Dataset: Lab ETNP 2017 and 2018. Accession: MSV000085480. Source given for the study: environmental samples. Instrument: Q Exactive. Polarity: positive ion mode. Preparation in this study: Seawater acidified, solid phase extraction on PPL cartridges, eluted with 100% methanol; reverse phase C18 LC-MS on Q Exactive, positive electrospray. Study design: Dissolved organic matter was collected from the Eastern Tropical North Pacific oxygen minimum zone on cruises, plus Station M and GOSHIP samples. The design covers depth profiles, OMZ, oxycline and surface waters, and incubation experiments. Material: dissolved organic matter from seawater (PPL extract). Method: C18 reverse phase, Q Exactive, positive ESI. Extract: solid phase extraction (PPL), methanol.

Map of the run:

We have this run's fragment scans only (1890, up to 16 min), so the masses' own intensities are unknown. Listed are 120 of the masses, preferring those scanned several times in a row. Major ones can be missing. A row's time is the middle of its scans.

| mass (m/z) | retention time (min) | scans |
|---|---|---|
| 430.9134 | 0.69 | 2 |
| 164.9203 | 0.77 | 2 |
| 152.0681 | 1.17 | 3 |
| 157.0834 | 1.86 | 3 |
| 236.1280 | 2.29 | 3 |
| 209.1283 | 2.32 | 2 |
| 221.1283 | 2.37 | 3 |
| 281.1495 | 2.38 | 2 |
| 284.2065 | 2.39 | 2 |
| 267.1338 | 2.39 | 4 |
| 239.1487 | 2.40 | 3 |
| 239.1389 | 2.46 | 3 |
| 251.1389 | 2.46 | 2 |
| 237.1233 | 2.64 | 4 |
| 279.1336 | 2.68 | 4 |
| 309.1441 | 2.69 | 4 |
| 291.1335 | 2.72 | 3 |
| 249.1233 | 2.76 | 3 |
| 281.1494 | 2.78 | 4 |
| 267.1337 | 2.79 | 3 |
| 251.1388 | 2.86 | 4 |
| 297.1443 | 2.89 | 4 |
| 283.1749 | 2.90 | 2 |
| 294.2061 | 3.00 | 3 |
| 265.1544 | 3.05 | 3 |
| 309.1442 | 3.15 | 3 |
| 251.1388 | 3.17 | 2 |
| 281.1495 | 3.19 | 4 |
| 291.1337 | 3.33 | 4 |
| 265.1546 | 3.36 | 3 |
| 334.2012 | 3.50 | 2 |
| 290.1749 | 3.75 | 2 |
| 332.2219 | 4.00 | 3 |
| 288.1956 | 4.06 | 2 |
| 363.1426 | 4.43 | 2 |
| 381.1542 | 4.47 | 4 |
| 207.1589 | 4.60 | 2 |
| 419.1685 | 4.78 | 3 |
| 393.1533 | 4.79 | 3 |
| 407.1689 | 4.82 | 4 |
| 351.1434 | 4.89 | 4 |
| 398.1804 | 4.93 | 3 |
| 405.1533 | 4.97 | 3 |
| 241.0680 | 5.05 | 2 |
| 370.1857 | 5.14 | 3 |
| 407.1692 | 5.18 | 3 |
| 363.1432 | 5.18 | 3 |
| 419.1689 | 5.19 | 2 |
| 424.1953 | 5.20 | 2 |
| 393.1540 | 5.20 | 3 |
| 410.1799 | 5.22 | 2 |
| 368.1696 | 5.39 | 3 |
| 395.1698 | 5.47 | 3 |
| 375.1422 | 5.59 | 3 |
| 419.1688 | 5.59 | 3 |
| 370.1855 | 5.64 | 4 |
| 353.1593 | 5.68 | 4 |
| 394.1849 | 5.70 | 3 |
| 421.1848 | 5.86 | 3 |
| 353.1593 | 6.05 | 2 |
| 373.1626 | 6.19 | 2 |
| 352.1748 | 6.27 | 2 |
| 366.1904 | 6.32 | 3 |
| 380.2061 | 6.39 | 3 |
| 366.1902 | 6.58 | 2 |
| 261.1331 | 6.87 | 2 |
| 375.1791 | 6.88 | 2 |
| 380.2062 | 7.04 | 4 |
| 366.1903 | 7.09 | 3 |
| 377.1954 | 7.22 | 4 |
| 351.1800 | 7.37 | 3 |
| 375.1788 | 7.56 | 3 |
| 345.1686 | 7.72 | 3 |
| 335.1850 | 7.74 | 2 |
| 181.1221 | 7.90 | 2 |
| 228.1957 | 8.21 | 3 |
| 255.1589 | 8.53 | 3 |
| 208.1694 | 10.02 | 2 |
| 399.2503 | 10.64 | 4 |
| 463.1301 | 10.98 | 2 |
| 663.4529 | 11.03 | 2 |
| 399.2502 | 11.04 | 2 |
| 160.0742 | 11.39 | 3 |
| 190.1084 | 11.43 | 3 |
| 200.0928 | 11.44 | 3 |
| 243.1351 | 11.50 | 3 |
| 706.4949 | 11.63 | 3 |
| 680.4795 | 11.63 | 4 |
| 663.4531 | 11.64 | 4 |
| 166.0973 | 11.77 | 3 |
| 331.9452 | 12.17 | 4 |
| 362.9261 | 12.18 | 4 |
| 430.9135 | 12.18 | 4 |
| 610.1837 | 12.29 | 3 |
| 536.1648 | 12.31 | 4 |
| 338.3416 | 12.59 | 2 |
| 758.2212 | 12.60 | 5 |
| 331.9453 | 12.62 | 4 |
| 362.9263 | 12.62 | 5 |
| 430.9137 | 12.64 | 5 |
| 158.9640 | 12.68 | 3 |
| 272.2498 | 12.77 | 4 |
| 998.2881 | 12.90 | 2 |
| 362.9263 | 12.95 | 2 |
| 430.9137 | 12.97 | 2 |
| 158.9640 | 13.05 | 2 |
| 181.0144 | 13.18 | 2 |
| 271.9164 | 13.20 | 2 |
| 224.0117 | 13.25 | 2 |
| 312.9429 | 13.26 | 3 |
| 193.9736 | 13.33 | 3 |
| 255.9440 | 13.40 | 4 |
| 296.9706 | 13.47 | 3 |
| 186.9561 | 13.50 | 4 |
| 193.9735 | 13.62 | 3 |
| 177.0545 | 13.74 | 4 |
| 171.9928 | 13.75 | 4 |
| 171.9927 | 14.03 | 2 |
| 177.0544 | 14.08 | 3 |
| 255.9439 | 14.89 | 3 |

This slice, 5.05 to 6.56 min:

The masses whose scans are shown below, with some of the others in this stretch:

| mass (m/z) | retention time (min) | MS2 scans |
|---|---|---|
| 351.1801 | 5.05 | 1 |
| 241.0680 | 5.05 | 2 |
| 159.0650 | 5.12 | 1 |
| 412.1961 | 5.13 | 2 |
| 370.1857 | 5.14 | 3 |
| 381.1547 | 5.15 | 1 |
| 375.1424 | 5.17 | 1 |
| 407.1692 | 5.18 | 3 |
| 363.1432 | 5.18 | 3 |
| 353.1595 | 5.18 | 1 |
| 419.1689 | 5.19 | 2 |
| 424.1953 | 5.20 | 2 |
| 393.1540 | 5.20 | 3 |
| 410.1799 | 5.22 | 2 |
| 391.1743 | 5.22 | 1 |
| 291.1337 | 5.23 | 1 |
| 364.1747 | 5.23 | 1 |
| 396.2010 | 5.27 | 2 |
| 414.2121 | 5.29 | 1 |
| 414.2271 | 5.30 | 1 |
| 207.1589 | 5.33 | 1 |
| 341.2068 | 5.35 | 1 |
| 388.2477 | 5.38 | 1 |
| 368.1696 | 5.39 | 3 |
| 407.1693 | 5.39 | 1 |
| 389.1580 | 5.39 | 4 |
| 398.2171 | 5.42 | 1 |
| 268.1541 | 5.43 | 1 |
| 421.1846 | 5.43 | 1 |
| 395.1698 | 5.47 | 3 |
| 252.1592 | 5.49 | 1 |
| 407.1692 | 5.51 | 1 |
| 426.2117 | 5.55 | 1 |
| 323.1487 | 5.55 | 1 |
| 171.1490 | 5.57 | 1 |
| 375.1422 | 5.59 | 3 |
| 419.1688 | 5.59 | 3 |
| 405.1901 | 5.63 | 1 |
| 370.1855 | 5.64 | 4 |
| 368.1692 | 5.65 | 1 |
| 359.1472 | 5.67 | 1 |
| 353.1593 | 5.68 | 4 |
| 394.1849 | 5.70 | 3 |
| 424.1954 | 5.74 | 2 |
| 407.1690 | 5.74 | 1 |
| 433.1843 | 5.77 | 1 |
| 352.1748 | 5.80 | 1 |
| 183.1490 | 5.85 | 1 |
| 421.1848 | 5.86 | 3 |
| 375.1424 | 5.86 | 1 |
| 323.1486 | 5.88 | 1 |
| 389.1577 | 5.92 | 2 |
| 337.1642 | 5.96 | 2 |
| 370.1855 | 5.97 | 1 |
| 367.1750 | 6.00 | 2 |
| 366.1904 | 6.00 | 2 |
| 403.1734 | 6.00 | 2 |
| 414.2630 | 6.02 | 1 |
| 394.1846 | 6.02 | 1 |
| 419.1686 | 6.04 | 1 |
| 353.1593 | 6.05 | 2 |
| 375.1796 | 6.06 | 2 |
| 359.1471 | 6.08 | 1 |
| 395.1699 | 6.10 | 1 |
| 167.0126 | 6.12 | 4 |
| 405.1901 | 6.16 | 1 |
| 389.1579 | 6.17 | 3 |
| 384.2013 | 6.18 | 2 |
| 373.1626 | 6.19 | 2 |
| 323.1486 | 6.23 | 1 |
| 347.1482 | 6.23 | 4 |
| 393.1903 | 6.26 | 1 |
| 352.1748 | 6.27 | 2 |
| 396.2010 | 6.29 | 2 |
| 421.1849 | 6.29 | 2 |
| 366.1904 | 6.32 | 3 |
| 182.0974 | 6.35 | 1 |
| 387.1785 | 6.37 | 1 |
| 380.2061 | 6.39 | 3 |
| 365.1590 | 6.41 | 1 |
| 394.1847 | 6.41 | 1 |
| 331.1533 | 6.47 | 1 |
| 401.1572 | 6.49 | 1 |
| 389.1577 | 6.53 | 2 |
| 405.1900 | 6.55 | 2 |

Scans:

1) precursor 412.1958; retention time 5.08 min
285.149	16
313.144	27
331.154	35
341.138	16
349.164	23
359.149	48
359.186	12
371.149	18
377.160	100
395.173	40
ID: Likely formula C20H26O8 ([M+NH4]+, ion C20H30NO8+).
Peak formulas, by exact mass: 377.160: C20H25O7+; 359.149: C20H23O6+; 349.164: C19H25O6+; 341.138: C20H21O5+; 331.154: C19H23O5+; 313.144: C19H21O4+; 285.149: C18H21O3+

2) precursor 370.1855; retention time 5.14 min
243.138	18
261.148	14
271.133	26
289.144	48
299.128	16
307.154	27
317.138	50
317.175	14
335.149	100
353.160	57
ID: The ion is C18H28NO7+.
Peak formulas, by exact mass: 353.160: C18H25O7+; 335.149: C18H23O6+; 317.138: C18H21O5+; 307.154: C17H23O5+; 299.128: C18H19O4+; 289.144: C17H21O4+; 271.133: C17H19O3+; 261.148: C16H21O3+; 243.138: C16H19O2+

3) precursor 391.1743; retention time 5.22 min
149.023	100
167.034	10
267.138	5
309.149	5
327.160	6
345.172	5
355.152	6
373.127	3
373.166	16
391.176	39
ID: Likely formula C21H26O7 ([M+H]+, ion C21H27O7+).
Peak formulas, by exact mass: 391.176: C21H27O7+ (precursor); 327.160: C20H23O4+; 309.149: C20H21O3+; 267.138: C18H19O2+; 167.034: C8H7O4+; 149.023: C8H5O3+
Structure candidates for C21H26O7 [M+H]+, most likely first: 0.24 Salvinorin B, COC(=O)C1CC(O)C(=O)C2C1(C)CCC1C(=O)OC(c3ccoc3)CC12C; 0.10 C=C1CC23CC1(O)CCC2C12C=COC(O1)C(C)(C(=O)OC)C2C3C(=O)OC; 0.06 CCOC(=O)C1CC(O)CC2C1C1CC3(OC(c4ccoc4)CC23C)C(=O)O1; 0.60 other

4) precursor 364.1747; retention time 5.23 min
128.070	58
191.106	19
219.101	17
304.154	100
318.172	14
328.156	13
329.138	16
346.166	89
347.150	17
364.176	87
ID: Likely formula C19H25NO6 ([M+H]+, ion C19H26NO6+).
Peak formulas, by exact mass: 364.176: C19H26NO6+ (precursor); 347.150: C19H23O6+; 329.138: C19H21O5+; 304.154: C17H22NO4+; 219.101: C13H15O3+; 191.106: C12H15O2+; 128.070: C6H10NO2+

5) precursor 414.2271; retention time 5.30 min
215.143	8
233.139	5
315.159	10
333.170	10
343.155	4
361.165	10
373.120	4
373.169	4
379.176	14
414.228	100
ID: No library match. No confident formula.

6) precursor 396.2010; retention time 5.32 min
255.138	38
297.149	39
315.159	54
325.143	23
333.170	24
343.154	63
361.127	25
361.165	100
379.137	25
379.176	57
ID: Likely formula C20H26O7 ([M+NH4]+, ion C20H30NO7+).
Peak formulas, by exact mass: 379.176: C20H27O7+; 361.165: C20H25O6+; 343.154: C20H23O5+; 333.170: C19H25O5+; 325.143: C20H21O4+; 315.159: C19H23O4+; 297.149: C19H21O3+; 255.138: C17H19O2+

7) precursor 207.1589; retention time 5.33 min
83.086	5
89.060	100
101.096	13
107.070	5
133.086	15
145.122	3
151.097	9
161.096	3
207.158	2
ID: C10H22O4, seen as [M+H]+; assigned to Triethylene glycol monobutyl ether, CCCCOCCOCCOCCO. Likely class: Organooxygen compounds.
Peak formulas, by exact mass: 207.158: C10H23O4+ (precursor); 151.097: C6H15O4+; 133.086: C6H13O3+; 107.070: C4H11O3+; 101.096: C6H13O+; 89.060: C4H9O2+; 83.086: C6H11+
Structure candidates for C10H22O4 [M+H]+, most likely first: 0.98 Triethylene glycol monobutyl ether, CCCCOCCOCCOCCO; 0.02 other

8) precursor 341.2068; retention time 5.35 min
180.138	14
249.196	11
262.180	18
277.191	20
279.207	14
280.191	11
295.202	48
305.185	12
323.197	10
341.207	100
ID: Likely formula C17H28N2O5 ([M+H]+, ion C17H29N2O5+).
Peak formulas, by exact mass: 341.207: C17H29N2O5+ (precursor); 323.197: C17H27N2O4+; 305.185: C17H25N2O3+; 295.202: C16H27N2O3+; 280.191: C16H26NO3+; 279.207: C16H27N2O2+; 277.191: C16H25N2O2+; 262.180: C16H24NO2+; 249.196: C15H25N2O+; 180.138: C11H18NO+

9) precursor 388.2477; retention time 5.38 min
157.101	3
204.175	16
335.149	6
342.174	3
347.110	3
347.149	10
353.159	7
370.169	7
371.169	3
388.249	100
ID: Best ion formula, uncertain: C23H34NO4+.

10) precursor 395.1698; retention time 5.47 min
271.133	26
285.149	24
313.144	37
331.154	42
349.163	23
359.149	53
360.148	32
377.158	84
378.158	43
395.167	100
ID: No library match. No confident formula. Neutral losses: 2 H2O to 359.149, CH2O2 + H2O to 331.154.

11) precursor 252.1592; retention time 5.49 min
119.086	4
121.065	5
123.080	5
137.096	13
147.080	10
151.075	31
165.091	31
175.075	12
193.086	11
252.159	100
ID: The ion is C14H22NO3+.
Peak formulas, by exact mass: 252.159: C14H22NO3+ (precursor); 193.086: C11H13O3+; 175.075: C11H11O2+; 165.091: C10H13O2+; 151.075: C9H11O2+; 147.080: C10H11O+; 137.096: C9H13O+; 123.080: C8H11O+; 121.065: C8H9O+; 119.086: C9H11+

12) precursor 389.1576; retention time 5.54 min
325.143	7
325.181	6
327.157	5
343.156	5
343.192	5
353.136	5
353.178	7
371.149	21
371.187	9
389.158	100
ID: Best ion formula, uncertain: C21H25O7+. This ion alone may not settle the call.
Peak formulas, by exact mass: 389.158: C21H25O7+ (precursor); 371.149: C21H23O6+; 325.143: C20H21O4+

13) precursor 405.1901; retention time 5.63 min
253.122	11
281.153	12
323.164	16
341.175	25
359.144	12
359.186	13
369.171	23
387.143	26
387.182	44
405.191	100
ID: Likely formula C22H28O7 ([M+H]+, ion C22H29O7+).
Peak formulas, by exact mass: 405.191: C22H29O7+ (precursor); 369.171: C22H25O5+; 359.186: C21H27O5+; 341.175: C21H25O4+; 323.164: C21H23O3+; 281.153: C19H21O2+; 253.122: C17H17O2+

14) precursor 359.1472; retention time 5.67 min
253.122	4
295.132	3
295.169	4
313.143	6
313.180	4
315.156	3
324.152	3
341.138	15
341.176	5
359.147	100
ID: Likely formula C18H24O6 ([M+Na]+, ion C18H24NaO6+). This ion alone may not settle the call.
Peak formulas, by exact mass: 359.147: C18H24NaO6+ (precursor); 315.156: C17H24NaO4+; 253.122: C17H17O2+

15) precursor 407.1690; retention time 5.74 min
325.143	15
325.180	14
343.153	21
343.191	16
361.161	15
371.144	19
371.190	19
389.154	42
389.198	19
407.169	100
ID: Best ion formula, uncertain: C21H27O8+.
Peak formulas, by exact mass: 407.169: C21H27O8+ (precursor); 343.153: C20H23O5+; 325.143: C20H21O4+

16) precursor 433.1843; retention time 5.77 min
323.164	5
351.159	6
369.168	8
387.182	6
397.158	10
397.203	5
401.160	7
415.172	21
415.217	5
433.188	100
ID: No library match. No confident formula. Neutral losses: CH2O2 + H2O to 369.168.

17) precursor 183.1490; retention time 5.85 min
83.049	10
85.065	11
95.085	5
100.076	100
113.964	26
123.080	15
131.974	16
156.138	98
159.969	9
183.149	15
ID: Likely formula C10H18N2O ([M+H]+, ion C10H19N2O+).
Peak formulas, by exact mass: 183.149: C10H19N2O+ (precursor); 156.138: C9H18NO+; 123.080: C8H11O+; 100.076: C5H10NO+; 95.085: C7H11+; 85.065: C5H9O+; 83.049: C5H7O+

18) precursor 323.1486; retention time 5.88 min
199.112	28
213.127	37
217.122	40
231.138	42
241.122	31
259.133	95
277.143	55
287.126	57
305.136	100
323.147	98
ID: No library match. No confident formula. Neutral losses: CH2O2 to 277.143, CH2O2 + H2O to 259.133.

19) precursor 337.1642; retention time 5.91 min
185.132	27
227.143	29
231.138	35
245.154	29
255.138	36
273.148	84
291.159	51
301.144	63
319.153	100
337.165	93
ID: The ion is C18H25O6+.
Peak formulas, by exact mass: 337.165: C18H25O6+ (precursor); 301.144: C18H21O4+; 291.159: C17H23O4+; 273.148: C17H21O3+; 255.138: C17H19O2+; 245.154: C16H21O2+; 231.138: C15H19O2+; 227.143: C16H19O+; 185.132: C14H17+

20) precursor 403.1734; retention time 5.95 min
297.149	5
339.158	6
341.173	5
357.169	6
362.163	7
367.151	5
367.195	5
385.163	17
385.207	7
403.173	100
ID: Best ion formula, uncertain: C20H28NaO7+. This scan alone may not settle the call.
Peak formulas, by exact mass: 403.173: C20H28NaO7+ (precursor); 385.163: C20H26NaO6+; 341.173: C19H26NaO4+; 339.158: C19H24NaO4+; 297.149: C19H21O3+

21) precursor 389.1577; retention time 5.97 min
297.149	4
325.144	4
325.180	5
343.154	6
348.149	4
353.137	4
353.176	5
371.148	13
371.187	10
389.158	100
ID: Best ion formula, uncertain: C21H25O7+. This scan alone may not settle the call.
Peak formulas, by exact mass: 389.158: C21H25O7+ (precursor); 371.148: C21H23O6+; 353.137: C21H21O5+; 343.154: C20H23O5+; 325.144: C20H21O4+; 297.149: C19H21O3+

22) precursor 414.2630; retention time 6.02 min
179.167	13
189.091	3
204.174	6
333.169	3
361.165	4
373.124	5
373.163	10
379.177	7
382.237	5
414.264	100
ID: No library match. No confident formula. Neutral losses: CH4O to 382.237.

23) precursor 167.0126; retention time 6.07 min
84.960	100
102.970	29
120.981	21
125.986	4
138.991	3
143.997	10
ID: Reads as inorganic or metal-containing ion.

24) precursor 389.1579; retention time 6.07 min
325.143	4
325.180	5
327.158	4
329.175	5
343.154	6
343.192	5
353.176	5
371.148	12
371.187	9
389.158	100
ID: Best ion formula, uncertain: C21H25O7+. This scan alone may not settle the call.
Peak formulas, by exact mass: 389.158: C21H25O7+ (precursor); 371.148: C21H23O6+; 343.154: C20H23O5+; 325.143: C20H21O4+

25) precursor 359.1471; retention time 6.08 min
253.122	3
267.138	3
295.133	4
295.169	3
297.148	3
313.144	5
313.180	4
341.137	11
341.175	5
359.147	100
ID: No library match. No confident formula. Neutral losses: H2O to 341.137.

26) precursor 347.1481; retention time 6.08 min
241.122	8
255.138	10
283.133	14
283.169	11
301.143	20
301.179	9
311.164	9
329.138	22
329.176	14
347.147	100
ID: Likely formula C19H22O6 ([M+H]+, ion C19H23O6+).
Peak formulas, by exact mass: 347.147: C19H23O6+ (precursor); 329.138: C19H21O5+; 301.143: C18H21O4+; 283.133: C18H19O3+; 255.138: C17H19O2+; 241.122: C16H17O2+
Structure candidates for C19H22O6 [M+H]+, most likely first: 0.09 Gibberellic acid, C=C1CC23CC1(O)CCC2C12C=CC(O)C(C)(C(=O)O1)C2C3C(=O)O; 0.06 Ponalactone A, CC(C)C1OC(=O)C=C2C1=CC1OC(=O)C3(C)C(O)C4OC4C2(C)C13; 0.85 other

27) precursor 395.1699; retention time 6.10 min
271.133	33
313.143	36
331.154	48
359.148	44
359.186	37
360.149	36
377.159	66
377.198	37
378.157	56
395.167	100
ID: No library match. No confident formula. Neutral losses: H2O to 377.159, 2 H2O to 359.148, CH2O2 + H2O to 331.154.

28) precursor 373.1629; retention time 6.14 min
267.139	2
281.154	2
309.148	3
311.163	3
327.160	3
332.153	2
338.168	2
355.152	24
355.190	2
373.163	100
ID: Best ion formula, uncertain: C19H26NaO6+. This scan alone may not settle the call.
Peak formulas, by exact mass: 373.163: C19H26NaO6+ (precursor); 355.152: C19H24NaO5+; 281.154: C19H21O2+; 267.139: C18H19O2+

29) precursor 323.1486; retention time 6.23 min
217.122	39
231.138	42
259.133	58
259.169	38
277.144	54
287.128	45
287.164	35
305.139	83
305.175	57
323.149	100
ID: Likely formula C17H22O6 ([M+H]+, ion C17H23O6+).
Peak formulas, by exact mass: 323.149: C17H23O6+ (precursor); 305.139: C17H21O5+; 287.128: C17H19O4+; 277.144: C16H21O4+; 259.133: C16H19O3+; 231.138: C15H19O2+; 217.122: C14H17O2+

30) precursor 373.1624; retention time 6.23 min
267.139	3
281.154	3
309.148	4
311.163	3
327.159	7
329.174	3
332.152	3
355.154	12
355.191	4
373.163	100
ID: Best ion formula, uncertain: C19H26NaO6+. This scan alone may not settle the call.

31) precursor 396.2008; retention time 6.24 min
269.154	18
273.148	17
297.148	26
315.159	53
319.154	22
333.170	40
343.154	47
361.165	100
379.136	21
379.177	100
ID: Likely formula C20H26O7 ([M+NH4]+, ion C20H30NO7+).
Peak formulas, by exact mass: 361.165: C20H25O6+; 343.154: C20H23O5+; 333.170: C19H25O5+; 319.154: C18H23O5+; 315.159: C19H23O4+; 297.148: C19H21O3+; 273.148: C17H21O3+; 269.154: C18H21O2+

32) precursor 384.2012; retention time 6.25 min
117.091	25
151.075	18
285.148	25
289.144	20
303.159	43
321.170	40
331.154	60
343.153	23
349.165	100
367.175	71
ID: Likely formula C19H26O7 ([M+NH4]+, ion C19H30NO7+). This scan alone may not settle the call.
Peak formulas, by exact mass: 367.175: C19H27O7+; 349.165: C19H25O6+; 331.154: C19H23O5+; 321.170: C18H25O5+; 303.159: C18H23O4+; 289.144: C17H21O4+; 285.148: C18H21O3+; 151.075: C9H11O2+; 117.091: C6H13O2+

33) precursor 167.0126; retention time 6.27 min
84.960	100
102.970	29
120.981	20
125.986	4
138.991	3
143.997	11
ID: Reads as inorganic or metal-containing ion.

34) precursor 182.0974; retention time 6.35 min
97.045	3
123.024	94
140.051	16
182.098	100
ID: Likely formula C10H12FNO ([M+H]+, ion C10H13FNO+).
Peak formulas, by exact mass: 182.098: C10H13FNO+ (precursor); 140.051: C7H7FNO+; 123.024: C7H4FO+

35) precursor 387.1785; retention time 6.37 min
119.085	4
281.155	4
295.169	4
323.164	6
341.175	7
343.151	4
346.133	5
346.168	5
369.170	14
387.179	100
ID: Best ion formula, uncertain: C22H27O6+. This scan alone may not settle the call.
Peak formulas, by exact mass: 387.179: C22H27O6+ (precursor); 369.170: C22H25O5+; 341.175: C21H25O4+; 323.164: C21H23O3+; 295.169: C20H23O2+; 119.085: C9H11+

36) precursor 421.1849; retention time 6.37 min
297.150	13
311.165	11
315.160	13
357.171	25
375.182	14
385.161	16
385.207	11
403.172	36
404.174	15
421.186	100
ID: The ion is C22H29O8+.

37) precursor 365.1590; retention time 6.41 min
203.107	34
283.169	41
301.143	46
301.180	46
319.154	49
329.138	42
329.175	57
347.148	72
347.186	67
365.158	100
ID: Likely formula C19H24O7 ([M+H]+, ion C19H25O7+).
Peak formulas, by exact mass: 365.158: C19H25O7+ (precursor); 347.148: C19H23O6+; 329.138: C19H21O5+; 319.154: C18H23O5+; 301.143: C18H21O4+; 203.107: C13H15O2+

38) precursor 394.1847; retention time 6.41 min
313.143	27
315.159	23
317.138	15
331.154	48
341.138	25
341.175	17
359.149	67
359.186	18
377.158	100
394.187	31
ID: Likely formula C20H24O7 ([M+NH4]+, ion C20H28NO7+).
Peak formulas, by exact mass: 394.187: C20H28NO7+ (precursor); 359.149: C20H23O6+; 341.138: C20H21O5+; 331.154: C19H23O5+; 317.138: C18H21O5+; 315.159: C19H23O4+; 313.143: C19H21O4+

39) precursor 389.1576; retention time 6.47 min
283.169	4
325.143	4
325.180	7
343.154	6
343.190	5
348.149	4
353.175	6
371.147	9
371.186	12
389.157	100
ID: Best ion formula, uncertain: C19H26NaO7+.
Peak formulas, by exact mass: 389.157: C19H26NaO7+ (precursor); 371.147: C19H24NaO6+

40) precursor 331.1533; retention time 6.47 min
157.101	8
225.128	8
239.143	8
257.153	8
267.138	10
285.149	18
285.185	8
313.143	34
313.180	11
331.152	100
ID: The ion is C19H23O5+.
Peak formulas, by exact mass: 331.152: C19H23O5+ (precursor); 313.143: C19H21O4+; 285.149: C18H21O3+; 267.138: C18H19O2+; 257.153: C17H21O2+; 239.143: C17H19O+; 225.128: C16H17O+; 157.101: C12H13+

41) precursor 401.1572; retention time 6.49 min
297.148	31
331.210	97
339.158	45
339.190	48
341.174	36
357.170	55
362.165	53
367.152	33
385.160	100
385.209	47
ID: Best ion formula, uncertain: C20H26NaO7+. This scan alone may not settle the call.

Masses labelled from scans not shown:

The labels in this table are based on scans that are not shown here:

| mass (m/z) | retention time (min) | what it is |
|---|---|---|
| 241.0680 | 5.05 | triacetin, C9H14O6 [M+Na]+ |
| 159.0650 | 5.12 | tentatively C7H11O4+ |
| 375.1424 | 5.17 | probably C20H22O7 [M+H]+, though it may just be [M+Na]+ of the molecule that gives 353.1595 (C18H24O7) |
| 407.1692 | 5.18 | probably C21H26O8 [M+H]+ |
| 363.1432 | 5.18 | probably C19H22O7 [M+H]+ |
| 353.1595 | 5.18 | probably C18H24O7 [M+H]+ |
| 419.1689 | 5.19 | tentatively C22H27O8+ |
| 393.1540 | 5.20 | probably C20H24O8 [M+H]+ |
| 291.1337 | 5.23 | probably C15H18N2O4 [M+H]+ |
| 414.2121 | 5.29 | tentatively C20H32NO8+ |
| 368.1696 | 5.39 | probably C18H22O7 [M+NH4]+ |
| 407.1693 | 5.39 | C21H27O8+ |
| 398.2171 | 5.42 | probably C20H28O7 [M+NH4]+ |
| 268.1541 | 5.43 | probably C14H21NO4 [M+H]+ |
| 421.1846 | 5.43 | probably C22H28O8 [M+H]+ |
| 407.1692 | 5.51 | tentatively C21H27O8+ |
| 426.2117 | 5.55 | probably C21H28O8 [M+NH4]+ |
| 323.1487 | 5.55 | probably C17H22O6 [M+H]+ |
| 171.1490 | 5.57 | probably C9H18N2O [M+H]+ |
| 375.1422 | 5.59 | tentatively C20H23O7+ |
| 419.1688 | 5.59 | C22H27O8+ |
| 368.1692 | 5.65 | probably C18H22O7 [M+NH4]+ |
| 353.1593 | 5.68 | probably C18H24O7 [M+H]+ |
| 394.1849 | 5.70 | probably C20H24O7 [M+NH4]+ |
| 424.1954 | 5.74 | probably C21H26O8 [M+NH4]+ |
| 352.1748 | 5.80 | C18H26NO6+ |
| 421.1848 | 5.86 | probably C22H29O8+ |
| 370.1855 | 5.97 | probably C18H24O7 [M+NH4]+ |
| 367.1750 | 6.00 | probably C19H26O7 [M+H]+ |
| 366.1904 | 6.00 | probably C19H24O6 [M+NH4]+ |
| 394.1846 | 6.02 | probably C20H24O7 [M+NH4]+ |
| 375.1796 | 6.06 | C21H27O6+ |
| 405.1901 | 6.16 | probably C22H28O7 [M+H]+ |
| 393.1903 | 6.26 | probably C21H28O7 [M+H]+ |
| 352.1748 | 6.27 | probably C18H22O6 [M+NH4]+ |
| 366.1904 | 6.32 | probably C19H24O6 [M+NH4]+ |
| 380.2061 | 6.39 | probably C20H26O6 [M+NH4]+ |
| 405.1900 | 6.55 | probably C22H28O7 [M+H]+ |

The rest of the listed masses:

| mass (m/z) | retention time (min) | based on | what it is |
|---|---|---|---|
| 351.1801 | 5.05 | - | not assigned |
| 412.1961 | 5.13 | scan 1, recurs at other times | probably C20H26O8 [M+NH4]+ (perhaps background, or a peak's tail) |
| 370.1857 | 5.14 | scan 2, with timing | probably [M+NH4]+ of the molecule that gives 353.1595 (C18H24O7) |
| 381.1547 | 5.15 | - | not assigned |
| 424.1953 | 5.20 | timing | probably [M+NH4]+ of the molecule that gives 407.1692 (C21H26O8) |
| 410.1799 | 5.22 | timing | probably [M+NH4]+ of the molecule that gives 393.1540 (C20H24O8) |
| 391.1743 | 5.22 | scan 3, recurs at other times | probably C21H26O7 [M+H]+ (perhaps background, or a peak's tail) |
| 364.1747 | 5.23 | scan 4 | probably C19H25NO6 [M+H]+ |
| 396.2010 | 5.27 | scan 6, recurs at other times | probably C20H26O7 [M+NH4]+ (perhaps background, or a peak's tail) |
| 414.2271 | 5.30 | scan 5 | not assigned |
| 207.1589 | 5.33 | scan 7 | Triethylene glycol monobutyl ether, C10H22O4 [M+H]+, usually a lab contaminant |
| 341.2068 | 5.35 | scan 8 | probably C17H28N2O5 [M+H]+ |
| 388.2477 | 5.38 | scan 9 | tentatively C23H34NO4+ |
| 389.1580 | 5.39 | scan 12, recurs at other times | tentatively C21H25O7+ (perhaps background, or a peak's tail) |
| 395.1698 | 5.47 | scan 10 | not assigned |
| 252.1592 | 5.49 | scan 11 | C14H22NO3+ |
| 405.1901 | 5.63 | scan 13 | probably C22H28O7 [M+H]+ |
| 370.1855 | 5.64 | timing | probably [M+NH4]+ of the molecule that gives 353.1593 (C18H24O7) |
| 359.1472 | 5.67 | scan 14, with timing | probably C18H24O6 [M+Na]+, though it may just be [M+H-H2O]+ of the molecule that gives 394.1849 (C20H24O7) |
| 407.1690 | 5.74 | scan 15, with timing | probably [M+H]+ of the molecule that gives 424.1954 (C21H26O8) |
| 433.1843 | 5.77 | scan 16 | not assigned |
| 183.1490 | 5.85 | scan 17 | probably C10H18N2O [M+H]+ |
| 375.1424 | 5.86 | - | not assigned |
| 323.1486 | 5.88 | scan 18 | not assigned |
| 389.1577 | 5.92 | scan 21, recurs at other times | tentatively C21H25O7+ (perhaps background, or a peak's tail) |
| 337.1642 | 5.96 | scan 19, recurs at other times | C18H25O6+ (perhaps background, or a peak's tail) |
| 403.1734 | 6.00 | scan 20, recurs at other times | tentatively C20H28NaO7+ (perhaps background, or a peak's tail) |
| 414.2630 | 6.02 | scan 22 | not assigned |
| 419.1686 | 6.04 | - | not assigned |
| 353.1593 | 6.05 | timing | probably [M+H]+ of the molecule that gives 370.1855 (C18H24O7) |
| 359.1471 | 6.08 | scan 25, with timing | probably [M+H-H2O]+ of the molecule that gives 394.1846 (C20H24O7) |
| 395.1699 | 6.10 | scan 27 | not assigned |
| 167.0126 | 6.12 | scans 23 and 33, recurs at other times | probably an inorganic or metal-containing ion (perhaps background, or a peak's tail) |
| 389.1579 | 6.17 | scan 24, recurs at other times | tentatively C21H25O7+ (perhaps background, or a peak's tail) |
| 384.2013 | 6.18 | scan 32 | probably C19H26O7 [M+NH4]+ |
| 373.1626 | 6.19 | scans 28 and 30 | tentatively C19H26NaO6+ |
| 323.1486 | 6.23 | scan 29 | probably C17H22O6 [M+H]+ |
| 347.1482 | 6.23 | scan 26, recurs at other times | probably C19H22O6 [M+H]+ (perhaps background, or a peak's tail) |
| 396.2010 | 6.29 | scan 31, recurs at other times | probably C20H26O7 [M+NH4]+ (perhaps background, or a peak's tail) |
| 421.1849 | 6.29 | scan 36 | probably C22H29O8+ |
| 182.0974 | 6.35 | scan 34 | probably C10H12FNO [M+H]+ |
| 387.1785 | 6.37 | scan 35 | tentatively C22H27O6+ |
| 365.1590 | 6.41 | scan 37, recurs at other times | probably C19H24O7 [M+H]+ (perhaps background, or a peak's tail) |
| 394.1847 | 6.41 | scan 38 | probably C20H24O7 [M+NH4]+ |
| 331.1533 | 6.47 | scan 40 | C19H23O5+ |
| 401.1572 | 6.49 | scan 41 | tentatively C20H26NaO7+ |
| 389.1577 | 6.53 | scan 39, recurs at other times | tentatively C19H26NaO7+ (perhaps background, or a peak's tail) |

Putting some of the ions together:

- At 5.18 min, 2 masses probably come from one molecule, C21H26O8: 407.1692 [M+H]+ and 424.1953 [M+NH4]+.
- At 5.18 min, 2 masses probably come from one molecule, C18H24O7: 353.1595 [M+H]+ and 370.1857 [M+NH4]+.
- At 5.20 min, 2 masses probably come from one molecule, C20H24O8: 393.1540 [M+H]+ and 410.1799 [M+NH4]+.
- At 5.68 min, 2 masses probably come from one molecule, C18H24O7: 353.1593 [M+H]+ and 370.1855 [M+NH4]+.
- At 5.74 min, 2 masses probably come from one molecule, C21H26O8: 424.1954 [M+NH4]+ and 407.1690 [M+H]+.
- At 5.97 min, 2 masses probably come from one molecule, C18H24O7: 370.1855 [M+NH4]+ and 353.1593 [M+H]+.
- At 6.02 min, 2 masses probably come from one molecule, C20H24O7: 394.1846 [M+NH4]+ and 359.1471 [M+H-H2O]+.